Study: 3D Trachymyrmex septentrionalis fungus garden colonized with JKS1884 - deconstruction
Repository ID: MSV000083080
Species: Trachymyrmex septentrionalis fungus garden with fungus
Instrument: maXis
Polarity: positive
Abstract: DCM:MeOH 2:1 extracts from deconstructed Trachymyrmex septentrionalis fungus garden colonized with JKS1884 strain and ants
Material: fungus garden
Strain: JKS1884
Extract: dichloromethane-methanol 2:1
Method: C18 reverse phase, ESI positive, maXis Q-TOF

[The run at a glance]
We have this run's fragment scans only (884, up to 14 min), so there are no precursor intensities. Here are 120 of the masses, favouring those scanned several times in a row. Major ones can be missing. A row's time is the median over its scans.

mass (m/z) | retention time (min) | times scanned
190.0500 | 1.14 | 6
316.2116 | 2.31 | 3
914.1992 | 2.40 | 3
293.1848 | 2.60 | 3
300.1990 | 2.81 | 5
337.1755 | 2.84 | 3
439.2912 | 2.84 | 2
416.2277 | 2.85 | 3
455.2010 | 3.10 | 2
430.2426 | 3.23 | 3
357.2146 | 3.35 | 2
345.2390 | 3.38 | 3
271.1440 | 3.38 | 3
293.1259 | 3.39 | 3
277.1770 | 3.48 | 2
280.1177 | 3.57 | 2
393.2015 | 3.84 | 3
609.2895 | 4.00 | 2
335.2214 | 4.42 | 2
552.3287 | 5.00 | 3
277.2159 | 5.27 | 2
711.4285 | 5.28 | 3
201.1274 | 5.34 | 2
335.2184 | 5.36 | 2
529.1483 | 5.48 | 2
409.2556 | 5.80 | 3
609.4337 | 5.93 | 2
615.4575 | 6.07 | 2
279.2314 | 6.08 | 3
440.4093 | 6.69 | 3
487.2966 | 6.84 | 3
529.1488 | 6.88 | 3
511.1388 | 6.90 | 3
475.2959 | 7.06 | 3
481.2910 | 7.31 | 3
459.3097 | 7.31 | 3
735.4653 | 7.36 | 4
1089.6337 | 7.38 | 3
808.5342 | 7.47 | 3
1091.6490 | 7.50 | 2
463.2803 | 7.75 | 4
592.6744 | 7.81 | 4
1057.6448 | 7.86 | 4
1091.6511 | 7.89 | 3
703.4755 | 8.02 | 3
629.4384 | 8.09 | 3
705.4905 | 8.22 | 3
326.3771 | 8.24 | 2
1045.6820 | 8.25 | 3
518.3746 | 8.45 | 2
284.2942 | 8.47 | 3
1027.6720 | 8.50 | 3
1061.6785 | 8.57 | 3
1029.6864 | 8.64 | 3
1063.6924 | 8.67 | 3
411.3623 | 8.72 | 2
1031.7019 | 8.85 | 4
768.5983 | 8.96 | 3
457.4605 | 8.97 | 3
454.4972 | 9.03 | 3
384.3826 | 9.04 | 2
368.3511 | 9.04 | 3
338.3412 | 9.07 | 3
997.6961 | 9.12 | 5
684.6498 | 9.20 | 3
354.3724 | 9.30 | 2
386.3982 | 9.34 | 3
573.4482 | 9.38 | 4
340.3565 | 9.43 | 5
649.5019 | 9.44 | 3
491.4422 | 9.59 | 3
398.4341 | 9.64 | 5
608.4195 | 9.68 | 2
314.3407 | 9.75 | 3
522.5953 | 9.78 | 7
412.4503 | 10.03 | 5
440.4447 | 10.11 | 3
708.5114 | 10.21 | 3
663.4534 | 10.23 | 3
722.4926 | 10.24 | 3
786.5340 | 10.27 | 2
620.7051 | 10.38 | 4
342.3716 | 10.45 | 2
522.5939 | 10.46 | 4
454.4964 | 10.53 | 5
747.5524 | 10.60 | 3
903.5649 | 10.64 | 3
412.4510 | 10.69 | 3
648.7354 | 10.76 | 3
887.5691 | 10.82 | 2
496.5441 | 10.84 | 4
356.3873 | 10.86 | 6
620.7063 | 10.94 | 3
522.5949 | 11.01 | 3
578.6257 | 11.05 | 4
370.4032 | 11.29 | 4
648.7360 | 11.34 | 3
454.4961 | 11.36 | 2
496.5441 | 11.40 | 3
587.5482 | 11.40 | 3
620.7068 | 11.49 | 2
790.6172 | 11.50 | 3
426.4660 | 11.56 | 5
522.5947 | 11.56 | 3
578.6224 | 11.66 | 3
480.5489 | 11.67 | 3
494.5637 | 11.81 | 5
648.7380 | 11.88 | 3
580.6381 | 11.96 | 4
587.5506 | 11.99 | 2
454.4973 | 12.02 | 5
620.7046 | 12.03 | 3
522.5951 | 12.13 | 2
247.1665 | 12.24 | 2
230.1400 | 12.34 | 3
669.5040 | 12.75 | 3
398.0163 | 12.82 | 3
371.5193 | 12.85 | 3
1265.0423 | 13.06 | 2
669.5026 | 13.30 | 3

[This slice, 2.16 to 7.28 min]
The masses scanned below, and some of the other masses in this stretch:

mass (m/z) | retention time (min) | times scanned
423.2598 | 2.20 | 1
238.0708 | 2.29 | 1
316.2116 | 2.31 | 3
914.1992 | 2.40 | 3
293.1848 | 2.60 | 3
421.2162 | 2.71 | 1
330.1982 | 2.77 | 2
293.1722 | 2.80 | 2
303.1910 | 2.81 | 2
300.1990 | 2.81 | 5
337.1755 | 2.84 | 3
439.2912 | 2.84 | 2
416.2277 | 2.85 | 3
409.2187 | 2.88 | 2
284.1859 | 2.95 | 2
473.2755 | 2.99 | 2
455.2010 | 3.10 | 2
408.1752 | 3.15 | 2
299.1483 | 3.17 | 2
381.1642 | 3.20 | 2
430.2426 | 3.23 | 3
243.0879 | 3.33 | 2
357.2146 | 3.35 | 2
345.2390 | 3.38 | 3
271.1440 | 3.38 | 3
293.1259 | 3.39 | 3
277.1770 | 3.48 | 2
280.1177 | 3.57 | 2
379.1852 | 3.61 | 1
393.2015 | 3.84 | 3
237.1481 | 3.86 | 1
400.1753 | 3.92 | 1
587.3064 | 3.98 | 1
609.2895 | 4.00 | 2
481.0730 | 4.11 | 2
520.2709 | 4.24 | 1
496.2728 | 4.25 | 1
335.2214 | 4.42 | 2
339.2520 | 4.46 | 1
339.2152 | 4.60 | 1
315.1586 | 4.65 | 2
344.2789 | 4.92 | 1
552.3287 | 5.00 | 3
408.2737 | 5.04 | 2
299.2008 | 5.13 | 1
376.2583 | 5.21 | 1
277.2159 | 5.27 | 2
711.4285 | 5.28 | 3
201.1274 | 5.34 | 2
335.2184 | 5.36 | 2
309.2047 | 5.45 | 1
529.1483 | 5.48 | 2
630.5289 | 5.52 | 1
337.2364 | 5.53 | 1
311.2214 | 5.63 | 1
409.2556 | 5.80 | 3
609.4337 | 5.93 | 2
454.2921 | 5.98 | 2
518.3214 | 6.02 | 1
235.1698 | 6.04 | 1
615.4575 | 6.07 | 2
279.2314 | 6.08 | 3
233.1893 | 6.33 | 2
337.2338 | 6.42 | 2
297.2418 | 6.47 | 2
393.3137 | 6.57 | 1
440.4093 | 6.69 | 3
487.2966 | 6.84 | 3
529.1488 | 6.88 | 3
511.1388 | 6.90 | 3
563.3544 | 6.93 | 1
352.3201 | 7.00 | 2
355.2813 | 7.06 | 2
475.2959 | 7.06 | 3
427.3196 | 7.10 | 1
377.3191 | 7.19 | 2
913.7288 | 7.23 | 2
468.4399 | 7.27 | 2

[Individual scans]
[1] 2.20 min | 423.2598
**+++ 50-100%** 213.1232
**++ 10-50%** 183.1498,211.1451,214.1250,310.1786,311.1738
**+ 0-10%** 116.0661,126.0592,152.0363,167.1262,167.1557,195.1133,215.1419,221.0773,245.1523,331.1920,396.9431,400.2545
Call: Ion C21H35N4O5+, likely [M+H]+ of C21H34N4O5; structure open. Class: Polypeptides.
Annotated peaks:
213.1232 C10H17N2O3+
211.1451 C11H19N2O2+
195.1133 C10H15N2O2+
183.1498 C10H19N2O+
167.1557 C10H19N2+
Structure candidates for C21H34N4O5 [M+H]+, most likely first:
CC(C)CC(N)C(=O)N1CCCC1C(=O)N1CCCC1C(=O)N1CCCC1C(=O)O (in silico): 10%
CCC(C)C(N)C(=O)N1CCCC1C(=O)N1CCCC1C(=O)N1CCCC1C(=O)O (in silico): 9%
other: 81%

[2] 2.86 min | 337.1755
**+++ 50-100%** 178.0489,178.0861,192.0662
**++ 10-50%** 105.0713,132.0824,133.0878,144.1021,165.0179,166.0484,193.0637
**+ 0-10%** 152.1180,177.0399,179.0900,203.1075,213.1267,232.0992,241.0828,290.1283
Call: Ion C17H25N2O5+, likely [M+H]+ of C17H24N2O5; structure open. Class: Carboxylic acids and derivatives.
Annotated peaks:
241.0828 C10H13N2O5+ (loss of C7H12)
213.1267 C15H17O+ (loss of C2H8N2O4)
203.1075 C13H15O2+ (loss of C4H10N2O3)
192.0662 C10H10NO3+ (loss of C7H15NO2)
178.0861 C10H12NO2+ (loss of C7H13NO3)
165.0179 C8H5O4+ (loss of C9H20N2O)
144.1021 C7H14NO2+ (loss of C10H11NO3)
Structure candidates for C17H24N2O5 [M+H]+, most likely first:
CC(C)CC(NC(=O)C(Cc1ccccc1)NCC(=O)O)C(=O)O: 34%
other: 66%

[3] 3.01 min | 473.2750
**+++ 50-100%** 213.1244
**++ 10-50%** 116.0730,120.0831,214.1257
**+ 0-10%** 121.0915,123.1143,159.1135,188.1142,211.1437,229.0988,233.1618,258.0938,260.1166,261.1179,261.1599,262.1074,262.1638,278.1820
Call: Ion formula C25H37N4O5+; adduct and structure open. Class: Polypeptides.
Annotated peaks:
233.1618 C9H21N4O3+
213.1244 C10H17N2O3+

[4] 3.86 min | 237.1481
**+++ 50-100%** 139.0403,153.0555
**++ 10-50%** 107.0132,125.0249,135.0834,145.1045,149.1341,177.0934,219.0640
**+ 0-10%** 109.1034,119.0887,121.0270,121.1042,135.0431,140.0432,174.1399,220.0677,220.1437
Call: Ion C14H21O3+, likely [M+H]+ of C14H20O3; structure open.
Annotated peaks:
153.0555 C8H9O3+ (loss of C6H12)
139.0403 C7H7O3+ (loss of C7H14)
Structure candidates for C14H20O3 [M+H]+, most likely first:
3-[(E)-dec-1-enyl]furan-2,5-dione, CCCCCCCCC=CC1=CC(=O)OC1=O: 18%
3-(8-methylnon-1-enyl)furan-2,5-dione, CC(C)CCCCCC=CC1=CC(=O)OC1=O: 4%
other: 78%

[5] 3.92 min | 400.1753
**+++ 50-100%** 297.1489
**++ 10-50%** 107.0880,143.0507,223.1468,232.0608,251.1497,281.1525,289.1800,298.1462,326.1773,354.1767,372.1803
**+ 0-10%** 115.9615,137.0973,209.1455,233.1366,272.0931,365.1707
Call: Ion C22H26NO6+, likely [M+H]+ of C22H25NO6; structure open.
Annotated peaks:
372.1803 C21H26NO5+ (loss of CO)
326.1773 C20H24NO3+ (loss of C2H2O3)
298.1462 C18H20NO3+ (loss of C4H6O3)
297.1489 C19H21O3+ (loss of C3H5NO3)
272.0931 C15H14NO4+ (loss of C7H12O2)
232.0608 C12H10NO4+ (loss of C10H16O2)
137.0973 C9H13O+
Structure candidates for C22H25NO6 [M+H]+, most likely first:
Cc1c(CC(=O)NCC(=O)O)c(=O)oc2cc3c(cc12)CCC1(CCCCC1)O3: 14%
other: 86%

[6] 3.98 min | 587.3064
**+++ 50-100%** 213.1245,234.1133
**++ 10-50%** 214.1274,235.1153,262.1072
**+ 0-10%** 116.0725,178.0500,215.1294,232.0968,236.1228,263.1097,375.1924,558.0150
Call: Ion formula C30H43N4O8+; adduct and structure open. This ion alone may not settle the call.
Annotated peaks:
262.1072 C14H16NO4+
234.1133 C13H16NO3+
213.1245 C10H17N2O3+
178.0500 C9H8NO3+

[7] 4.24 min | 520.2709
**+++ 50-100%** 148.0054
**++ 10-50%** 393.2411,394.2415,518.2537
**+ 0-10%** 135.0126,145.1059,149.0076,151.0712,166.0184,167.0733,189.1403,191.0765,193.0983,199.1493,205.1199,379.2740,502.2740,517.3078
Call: Ion formula C26H43NNaO6S+; adduct and structure open. A better scan would help confirm this.

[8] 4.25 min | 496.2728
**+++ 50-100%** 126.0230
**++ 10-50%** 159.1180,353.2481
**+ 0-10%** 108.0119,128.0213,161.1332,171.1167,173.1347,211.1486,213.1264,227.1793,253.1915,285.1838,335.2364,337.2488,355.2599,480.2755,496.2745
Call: Best ion formula, uncertain: C26H42NO6S+.
Annotated peaks:
496.2745 precursor
353.2481 C24H33O2+
335.2364 C24H31O+
211.1486 C16H19+
171.1167 C13H15+
159.1180 C12H15+
126.0230 C2H8NO3S+
108.0119 C2H6NO2S+

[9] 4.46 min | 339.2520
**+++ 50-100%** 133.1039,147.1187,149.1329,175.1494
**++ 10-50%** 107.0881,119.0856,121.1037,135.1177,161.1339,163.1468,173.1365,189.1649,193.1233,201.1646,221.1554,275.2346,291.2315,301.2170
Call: Ion C20H35O4+, likely [M+H]+ of C20H34O4; structure open.

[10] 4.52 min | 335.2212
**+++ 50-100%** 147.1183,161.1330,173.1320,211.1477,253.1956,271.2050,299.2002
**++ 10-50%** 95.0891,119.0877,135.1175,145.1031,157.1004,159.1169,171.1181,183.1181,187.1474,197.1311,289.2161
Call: Ion formula C20H31O4+; adduct and structure open.
Annotated peaks:
299.2002 C20H27O2+ (loss of 2 H2O)
289.2161 C19H29O2+ (loss of CH2O2)
271.2050 C19H27O+ (loss of CH2O2 + H2O)
253.1956 C19H25+
183.1181 C14H15+
173.1320 C13H17+ (loss of C7H14O4)
171.1181 C13H15+ (loss of C7H16O4)
161.1330 C12H17+ (loss of C8H14O4)
159.1169 C12H15+ (loss of C8H16O4)
135.1175 C10H15+

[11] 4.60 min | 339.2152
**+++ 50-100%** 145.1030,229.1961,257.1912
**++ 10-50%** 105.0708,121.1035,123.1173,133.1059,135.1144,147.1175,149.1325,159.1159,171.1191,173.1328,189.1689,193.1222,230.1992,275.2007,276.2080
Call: Ion C19H31O5+, likely [M+H]+ of C19H30O5; structure open.
Annotated peaks:
276.2080 C18H28O2+•
275.2007 C18H27O2+ (loss of CH2O2 + H2O)
257.1912 C18H25O+
229.1961 C17H25+ (loss of C2H6O5)
193.1222 C12H17O2+ (loss of C7H14O3)
173.1328 C13H17+ (loss of C6H14O5)
149.1325 C11H17+ (loss of C8H14O5)
147.1175 C11H15+ (loss of C8H16O5)
123.1173 C9H15+
105.0708 C8H9+

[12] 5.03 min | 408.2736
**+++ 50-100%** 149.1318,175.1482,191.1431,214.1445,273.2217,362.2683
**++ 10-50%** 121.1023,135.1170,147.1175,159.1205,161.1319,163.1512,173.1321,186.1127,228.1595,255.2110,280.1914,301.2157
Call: Ion C23H38NO5+, likely [M+H]+ of C23H37NO5; structure open.
Annotated peaks:
362.2683 C22H36NO3+ (loss of CH2O2)
301.2157 C20H29O2+ (loss of C3H9NO3)
280.1914 C16H26NO3+ (loss of C7H12O2)
273.2217 C19H29O+ (loss of C4H9NO4)
255.2110 C19H27+ (loss of C4H11NO5)
228.1595 C12H22NO3+ (loss of C11H16O2)
214.1445 C11H20NO3+ (loss of C12H18O2)
191.1431 C13H19O+
186.1127 C9H16NO3+
175.1482 C13H19+
173.1321 C13H17+
147.1175 C11H15+
135.1170 C10H15+
121.1023 C9H13+
Structure candidates for C23H37NO5 [M+H]+, most likely first:
C=C1CCC2C(C)(C(=O)O)CCCC2(C)C1CCC(C)CC(=O)NC(C)C(=O)O (in silico): 9%
C=C1CCC2C(C)(C(=O)NC(C)C(=O)O)CCCC2(C)C1CCC(C)CC(=O)O (in silico): 3%
other: 88%

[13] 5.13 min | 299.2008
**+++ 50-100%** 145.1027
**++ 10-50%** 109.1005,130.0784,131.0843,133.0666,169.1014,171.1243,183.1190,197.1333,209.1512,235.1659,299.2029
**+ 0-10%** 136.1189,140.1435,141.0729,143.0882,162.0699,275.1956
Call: Ion formula C20H27O2+; adduct and structure open. A better scan would help confirm this. Much of the strong signal is not assigned to this ion.

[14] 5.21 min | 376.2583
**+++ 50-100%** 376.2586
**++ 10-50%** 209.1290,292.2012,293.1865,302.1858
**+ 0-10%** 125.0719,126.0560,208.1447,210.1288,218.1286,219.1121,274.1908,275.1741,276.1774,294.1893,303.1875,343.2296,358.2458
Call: Ion formula C21H34N3O3+; adduct and structure open.
Annotated peaks:
376.2586 precursor
302.1858 C17H24N3O2+ (loss of C4H10O)
293.1865 C16H25N2O3+ (loss of C5H9N)
292.2012 C16H26N3O2+ (loss of C5H8O)
219.1121 C12H15N2O2+ (loss of C9H19NO)
218.1286 C12H16N3O+ (loss of C9H18O2)
209.1290 C11H17N2O2+ (loss of C10H17NO)
208.1447 C11H18N3O+ (loss of C10H16O2)
126.0560 C6H8NO2+

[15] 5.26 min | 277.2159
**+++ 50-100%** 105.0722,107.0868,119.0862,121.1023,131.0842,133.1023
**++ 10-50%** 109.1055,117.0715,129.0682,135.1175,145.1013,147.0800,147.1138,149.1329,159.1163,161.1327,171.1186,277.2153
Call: Ion formula C18H29O2+; adduct and structure open.

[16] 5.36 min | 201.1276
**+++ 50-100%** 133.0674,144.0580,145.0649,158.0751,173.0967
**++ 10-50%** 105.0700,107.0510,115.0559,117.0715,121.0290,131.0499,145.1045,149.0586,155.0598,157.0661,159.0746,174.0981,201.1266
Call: Ion formula C14H17O+; adduct and structure open.
Annotated peaks:
201.1266 precursor
173.0967 C12H13O+ (loss of C2H4)
157.0661 C11H9O+ (loss of C3H8)
145.0649 C10H9O+ (loss of C4H8)
144.0580 C10H8O+•
131.0499 C9H7O+ (loss of C5H10)
105.0700 C8H9+ (loss of C6H8O)

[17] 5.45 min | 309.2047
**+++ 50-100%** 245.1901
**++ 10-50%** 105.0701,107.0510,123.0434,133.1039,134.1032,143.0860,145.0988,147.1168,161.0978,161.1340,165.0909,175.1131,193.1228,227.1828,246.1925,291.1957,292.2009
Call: Ion formula C18H29O4+; adduct and structure open.
Annotated peaks:
291.1957 C18H27O3+ (loss of H2O)
245.1901 C17H25O+ (loss of CH2O2 + H2O)
193.1228 C12H17O2+ (loss of C6H12O2)
175.1131 C12H15O+ (loss of C6H14O3)
165.0909 C10H13O2+ (loss of C8H16O2)
147.1168 C11H15+ (loss of C7H14O4)
143.0860 C11H11+
123.0434 C7H7O2+ (loss of C11H22O2)
105.0701 C8H9+

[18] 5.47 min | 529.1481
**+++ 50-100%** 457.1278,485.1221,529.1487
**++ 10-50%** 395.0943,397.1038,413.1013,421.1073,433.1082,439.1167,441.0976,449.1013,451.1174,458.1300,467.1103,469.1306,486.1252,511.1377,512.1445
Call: Ion C30H25O9+, likely [M+H]+ of C30H24O9; structure open.
Annotated peaks:
529.1487 precursor
511.1377 C30H23O8+ (loss of H2O)
485.1221 C28H21O8+ (loss of C2H4O)
469.1306 C28H21O7+ (loss of C2H4O2)
457.1278 C27H21O7+ (loss of C3H4O2)
451.1174 C28H19O6+ (loss of C2H6O3)
449.1013 C28H17O6+
441.0976 C26H17O7+ (loss of C4H8O2)
439.1167 C27H19O6+ (loss of C3H6O3)
433.1082 C28H17O5+
421.1073 C27H17O5+ (loss of C3H8O4)
413.1013 C25H17O6+ (loss of C5H8O3)
395.0943 C25H15O5+ (loss of C5H10O4)
Structure candidates, most likely first:
Chrysoaphin-sl-1, CC1OC(C)C2OC3=CC(=O)c4c(O)c5c6c7c8c9c(c(O)c1c2c9c3c47)C(=O)CC8(O)OC6C(C)OC5C as [M+H]+: 26%
xanthoaphin, CC1OC(C)C2OC3(O)CC(=O)c4c(O)c5c6c7c8c9c(c(O)c1c2c9c3c47)C(=O)CC8(O)OC6C(C)OC5C as [M+H-H2O]+: 12%
other: 62%

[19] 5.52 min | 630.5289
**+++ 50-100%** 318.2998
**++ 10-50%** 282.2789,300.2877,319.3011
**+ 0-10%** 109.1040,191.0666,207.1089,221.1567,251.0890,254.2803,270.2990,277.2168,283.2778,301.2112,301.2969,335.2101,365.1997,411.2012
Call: Tentatively the lipid Cer 36:1;O6 (C36H71NO7, [M+H]+).
Annotated peaks:
318.2998 C18H40NO3+
282.2789 C18H36NO+

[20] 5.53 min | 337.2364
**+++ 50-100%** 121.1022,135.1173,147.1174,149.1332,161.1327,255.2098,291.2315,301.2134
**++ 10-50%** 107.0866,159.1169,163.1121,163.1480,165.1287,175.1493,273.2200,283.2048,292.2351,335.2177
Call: Ion C20H33O4+, likely [M+H]+ of C20H32O4; structure open.
Annotated peaks:
291.2315 C19H31O2+ (loss of CH2O2)
283.2048 C20H27O+ (loss of 3 H2O)
175.1493 C13H19+ (loss of C7H14O4)
165.1287 C11H17O+ (loss of C9H16O3)
163.1480 C12H19+ (loss of C8H14O4)
163.1121 C11H15O+ (loss of C9H18O3)
161.1327 C12H17+ (loss of C8H16O4)
159.1169 C12H15+ (loss of C8H18O4)
149.1332 C11H17+ (loss of C9H16O4)
147.1174 C11H15+ (loss of C9H18O4)
135.1173 C10H15+
121.1022 C9H13+
107.0866 C8H11+
Structure candidates for C20H32O4 [M+H]+, most likely first:
Dihydroagathic acid, C=C1CCC2C(C)(C(=O)O)CCCC2(C)C1CCC(C)CC(=O)O: 23%
other: 77%

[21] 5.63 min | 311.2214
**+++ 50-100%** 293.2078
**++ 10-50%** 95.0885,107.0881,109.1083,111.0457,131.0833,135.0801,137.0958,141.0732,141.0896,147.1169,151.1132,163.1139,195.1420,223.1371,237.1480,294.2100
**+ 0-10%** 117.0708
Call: Ion C18H31O4+, likely [M+H]+ of C18H30O4; structure open.

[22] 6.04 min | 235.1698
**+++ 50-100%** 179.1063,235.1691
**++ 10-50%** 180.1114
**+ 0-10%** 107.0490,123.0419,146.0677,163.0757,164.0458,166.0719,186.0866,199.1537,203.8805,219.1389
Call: [M+H]+ of C15H22O2: 3,5-Ditert-butyl-4-hydroxybenzaldehyde, CC(C)(C)c1cc(C=O)cc(C(C)(C)C)c1O.
Annotated peaks:
235.1691 precursor
219.1389 C14H19O2+ (loss of CH4)
179.1063 C11H15O2+ (*c1cc(C=O)cc(C(C)(C)C)c1O)
163.0757 C10H11O2+ (loss of C5H12)
Structure candidates for C15H22O2 [M+H]+, most likely first:
3,5-Ditert-butyl-4-hydroxybenzaldehyde, CC(C)(C)c1cc(C=O)cc(C(C)(C)C)c1O: 90%
3,5-Di-tert-butylsalicylaldehyde, CC(C)(C)c1cc(C=O)c(O)c(C(C)(C)C)c1: 5%
other: 5%

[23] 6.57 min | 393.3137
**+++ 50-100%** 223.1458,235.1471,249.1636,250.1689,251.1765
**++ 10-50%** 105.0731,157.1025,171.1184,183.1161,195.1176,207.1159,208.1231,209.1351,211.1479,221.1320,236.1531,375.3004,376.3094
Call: By mass alone: 157.1025 C12H13+. Candidate ion formulas, none certain: C26H42NaO+ 0.08. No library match.

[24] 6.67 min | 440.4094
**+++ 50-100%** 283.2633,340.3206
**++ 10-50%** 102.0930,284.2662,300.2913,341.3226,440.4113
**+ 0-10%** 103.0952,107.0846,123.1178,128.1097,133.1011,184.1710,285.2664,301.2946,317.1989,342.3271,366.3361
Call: Ion C27H54NO3+, likely [M+H]+ of C27H53NO3; structure open.
Annotated peaks:
440.4113 precursor
340.3206 C21H42NO2+ (loss of C6H12O)
300.2913 C18H38NO2+ (loss of C9H16O)
283.2633 C18H35O2+ (loss of C9H19NO)
184.1710 C11H22NO+
Structure candidates for C27H53NO3 [M+H]+, most likely first:
CCCCCCCCCCCCCCCC(=O)OCCN1C(C)(C)CC(O)CC1(C)C (in silico): 20%
other: 80%

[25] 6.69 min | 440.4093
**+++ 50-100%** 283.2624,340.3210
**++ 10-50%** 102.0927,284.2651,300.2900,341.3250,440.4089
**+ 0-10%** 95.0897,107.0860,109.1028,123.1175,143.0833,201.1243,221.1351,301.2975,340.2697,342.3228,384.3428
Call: Ion C27H54NO3+, likely [M+H]+ of C27H53NO3; structure open.
Annotated peaks:
440.4089 precursor
340.3210 C21H42NO2+ (loss of C6H12O)
300.2900 C18H38NO2+ (loss of C9H16O)
283.2624 C18H35O2+ (loss of C9H19NO)
Structure candidates for C27H53NO3 [M+H]+, most likely first:
CCCCCCCCCCCCCCCC(=O)OCCN1C(C)(C)CC(O)CC1(C)C (in silico): 20%
other: 80%

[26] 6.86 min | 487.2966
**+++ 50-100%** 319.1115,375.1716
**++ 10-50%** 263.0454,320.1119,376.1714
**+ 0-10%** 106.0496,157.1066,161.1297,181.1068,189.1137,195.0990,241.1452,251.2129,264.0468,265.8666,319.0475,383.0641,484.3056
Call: Ion formula C29H44O4P+; adduct and structure open.
Annotated peaks:
375.1716 C21H28O4P+ (loss of C8H16)
319.1115 C17H20O4P+ (loss of C12H24)
Structure candidates for C29H43O4P [M+H]+, most likely first:
CC(C)(C)c1cc2c(c(C(C)(C)C)c1)OP(=O)(O)Oc1c(cc(C(C)(C)C)cc1C(C)(C)C)C2: 15%
other: 85%

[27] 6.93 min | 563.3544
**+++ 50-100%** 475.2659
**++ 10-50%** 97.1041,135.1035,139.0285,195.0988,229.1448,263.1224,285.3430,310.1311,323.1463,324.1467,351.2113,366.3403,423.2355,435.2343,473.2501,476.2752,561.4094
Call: Best ion formula, uncertain: C30H52NaO8+.
Annotated peaks:
476.2752 C25H41NaO7+•
475.2659 C25H40NaO7+ (loss of C5H12O)
435.2343 C22H36NaO7+ (loss of C8H16O)
423.2355 C21H36NaO7+ (loss of C9H16O)
323.1463 C15H24NaO6+
229.1448 C12H21O4+
195.0988 C9H16NaO3+

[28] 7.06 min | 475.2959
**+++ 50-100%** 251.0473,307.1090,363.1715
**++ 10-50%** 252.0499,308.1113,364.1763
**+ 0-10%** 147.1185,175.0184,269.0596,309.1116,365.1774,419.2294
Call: Ion C28H44O4P+, likely [M+H]+ of C28H43O4P; structure open.
Annotated peaks:
363.1715 C20H28O4P+ (loss of C8H16)
307.1090 C16H20O4P+ (loss of C12H24)
251.0473 C12H12O4P+

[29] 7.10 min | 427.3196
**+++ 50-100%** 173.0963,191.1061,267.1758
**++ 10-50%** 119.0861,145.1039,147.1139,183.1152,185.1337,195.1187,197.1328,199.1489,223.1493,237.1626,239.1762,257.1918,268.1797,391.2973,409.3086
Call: Ion formula C28H43O3+; adduct and structure open.
Annotated peaks:
267.1758 C19H23O+ (loss of C9H20O2)
257.1918 C18H25O+ (loss of C10H18O2)
223.1493 C17H19+
199.1489 C15H19+
197.1328 C15H17+
191.1061 C12H15O2+
185.1337 C14H17+
173.0963 C12H13O+
119.0861 C9H11+

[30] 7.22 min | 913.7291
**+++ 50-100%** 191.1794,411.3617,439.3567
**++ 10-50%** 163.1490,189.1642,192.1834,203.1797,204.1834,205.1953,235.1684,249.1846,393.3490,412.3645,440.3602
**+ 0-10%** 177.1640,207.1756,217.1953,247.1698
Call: Ion formula C60H97O6+; adduct and structure open.
Annotated peaks:
439.3567 C30H47O2+
411.3617 C29H47O+
249.1846 C16H25O2+
247.1698 C16H23O2+
217.1953 C16H25+
207.1756 C14H23O+
205.1953 C15H25+
203.1797 C15H23+
191.1794 C14H23+
189.1642 C14H21+
177.1640 C13H21+
163.1490 C12H19+

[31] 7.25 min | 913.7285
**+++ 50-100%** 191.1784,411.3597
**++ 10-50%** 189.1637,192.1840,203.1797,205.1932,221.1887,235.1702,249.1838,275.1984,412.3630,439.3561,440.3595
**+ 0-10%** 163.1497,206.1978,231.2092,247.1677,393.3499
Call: Best ion formula, uncertain: C60H97O6+. This ion alone may not settle the call.

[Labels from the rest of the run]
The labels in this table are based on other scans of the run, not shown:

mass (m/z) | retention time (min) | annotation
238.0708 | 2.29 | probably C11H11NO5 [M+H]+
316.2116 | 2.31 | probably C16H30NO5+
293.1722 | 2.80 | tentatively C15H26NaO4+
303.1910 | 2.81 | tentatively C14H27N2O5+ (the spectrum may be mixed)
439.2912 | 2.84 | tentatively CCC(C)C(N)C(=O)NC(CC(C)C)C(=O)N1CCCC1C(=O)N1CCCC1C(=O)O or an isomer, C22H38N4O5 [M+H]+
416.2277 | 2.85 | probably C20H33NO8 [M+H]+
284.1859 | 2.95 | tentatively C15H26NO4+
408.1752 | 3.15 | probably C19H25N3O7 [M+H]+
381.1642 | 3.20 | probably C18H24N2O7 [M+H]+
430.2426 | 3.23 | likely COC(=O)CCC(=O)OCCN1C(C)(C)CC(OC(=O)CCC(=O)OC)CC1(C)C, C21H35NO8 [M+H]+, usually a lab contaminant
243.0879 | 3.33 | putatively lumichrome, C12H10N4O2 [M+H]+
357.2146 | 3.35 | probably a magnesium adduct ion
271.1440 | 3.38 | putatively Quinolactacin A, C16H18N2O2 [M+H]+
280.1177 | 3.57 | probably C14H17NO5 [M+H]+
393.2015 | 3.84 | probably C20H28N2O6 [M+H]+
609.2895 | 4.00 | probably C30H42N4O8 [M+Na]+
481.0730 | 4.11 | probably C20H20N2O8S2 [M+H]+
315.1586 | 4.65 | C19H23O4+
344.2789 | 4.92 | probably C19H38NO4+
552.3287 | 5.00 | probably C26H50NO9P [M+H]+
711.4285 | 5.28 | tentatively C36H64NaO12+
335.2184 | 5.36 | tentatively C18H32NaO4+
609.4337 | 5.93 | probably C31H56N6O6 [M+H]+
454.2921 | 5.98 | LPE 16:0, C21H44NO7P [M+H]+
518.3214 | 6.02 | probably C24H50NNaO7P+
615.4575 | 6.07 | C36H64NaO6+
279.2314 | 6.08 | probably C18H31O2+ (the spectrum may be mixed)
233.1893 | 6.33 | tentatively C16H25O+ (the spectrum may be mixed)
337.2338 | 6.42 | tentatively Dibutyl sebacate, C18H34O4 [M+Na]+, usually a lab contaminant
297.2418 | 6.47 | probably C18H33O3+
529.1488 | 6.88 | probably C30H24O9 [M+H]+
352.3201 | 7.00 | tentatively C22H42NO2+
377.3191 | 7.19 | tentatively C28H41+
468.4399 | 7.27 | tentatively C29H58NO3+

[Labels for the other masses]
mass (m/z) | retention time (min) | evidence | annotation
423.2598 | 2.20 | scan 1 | probably C21H34N4O5 [M+H]+
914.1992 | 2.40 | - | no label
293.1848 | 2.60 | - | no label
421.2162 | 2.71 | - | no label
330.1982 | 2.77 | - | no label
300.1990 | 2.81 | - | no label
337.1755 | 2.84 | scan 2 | probably C17H24N2O5 [M+H]+
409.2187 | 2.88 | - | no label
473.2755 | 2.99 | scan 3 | C25H37N4O5+
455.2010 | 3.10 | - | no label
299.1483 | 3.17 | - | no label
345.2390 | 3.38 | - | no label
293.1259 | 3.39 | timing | probably [M+Na]+ of the molecule that gives 271.1440 (putatively Quinolactacin A)
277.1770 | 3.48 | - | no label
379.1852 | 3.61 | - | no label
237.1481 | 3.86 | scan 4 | probably C14H20O3 [M+H]+
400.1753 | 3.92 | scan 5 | probably C22H25NO6 [M+H]+
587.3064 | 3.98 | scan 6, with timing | probably [M+H]+ of the molecule that gives 609.2895 (C30H42N4O8)
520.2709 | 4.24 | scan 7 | probably C26H43NNaO6S+
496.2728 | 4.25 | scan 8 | tentatively C26H42NO6S+
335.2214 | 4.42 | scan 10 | C20H31O4+
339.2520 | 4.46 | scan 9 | probably C20H34O4 [M+H]+
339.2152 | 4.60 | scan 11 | probably C19H30O5 [M+H]+
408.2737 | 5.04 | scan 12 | probably C23H37NO5 [M+H]+
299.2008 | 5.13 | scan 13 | probably C20H27O2+ (the spectrum may be mixed)
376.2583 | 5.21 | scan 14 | C21H34N3O3+
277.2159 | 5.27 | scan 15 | probably C18H29O2+
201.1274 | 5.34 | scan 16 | C14H17O+
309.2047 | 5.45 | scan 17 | C18H29O4+
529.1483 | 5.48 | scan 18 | probably C30H24O9 [M+H]+
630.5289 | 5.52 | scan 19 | tentatively Cer 36:1;O6, C36H71NO7 [M+H]+
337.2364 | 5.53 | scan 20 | probably C20H32O4 [M+H]+
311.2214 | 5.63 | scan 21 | probably C18H30O4 [M+H]+
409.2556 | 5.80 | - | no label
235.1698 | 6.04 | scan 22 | 3,5-Ditert-butyl-4-hydroxybenzaldehyde, C15H22O2 [M+H]+, usually a lab contaminant
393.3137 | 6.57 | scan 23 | no label
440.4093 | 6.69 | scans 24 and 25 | probably C27H53NO3 [M+H]+
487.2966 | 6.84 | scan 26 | C29H44O4P+
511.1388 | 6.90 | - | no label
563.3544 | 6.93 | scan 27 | tentatively C30H52NaO8+
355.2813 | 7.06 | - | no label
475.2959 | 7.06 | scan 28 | probably C28H43O4P [M+H]+
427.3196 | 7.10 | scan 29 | C28H43O3+
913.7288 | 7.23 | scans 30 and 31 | C60H97O6+

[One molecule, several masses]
- At 3.38 min, 2 masses probably come from one molecule, putatively Quinolactacin A (C16H18N2O2): 271.1440 [M+H]+ and 293.1259 [M+Na]+.
- At 4.00 min, 2 masses probably come from one molecule, C30H42N4O8: 609.2895 [M+Na]+ and 587.3064 [M+H]+.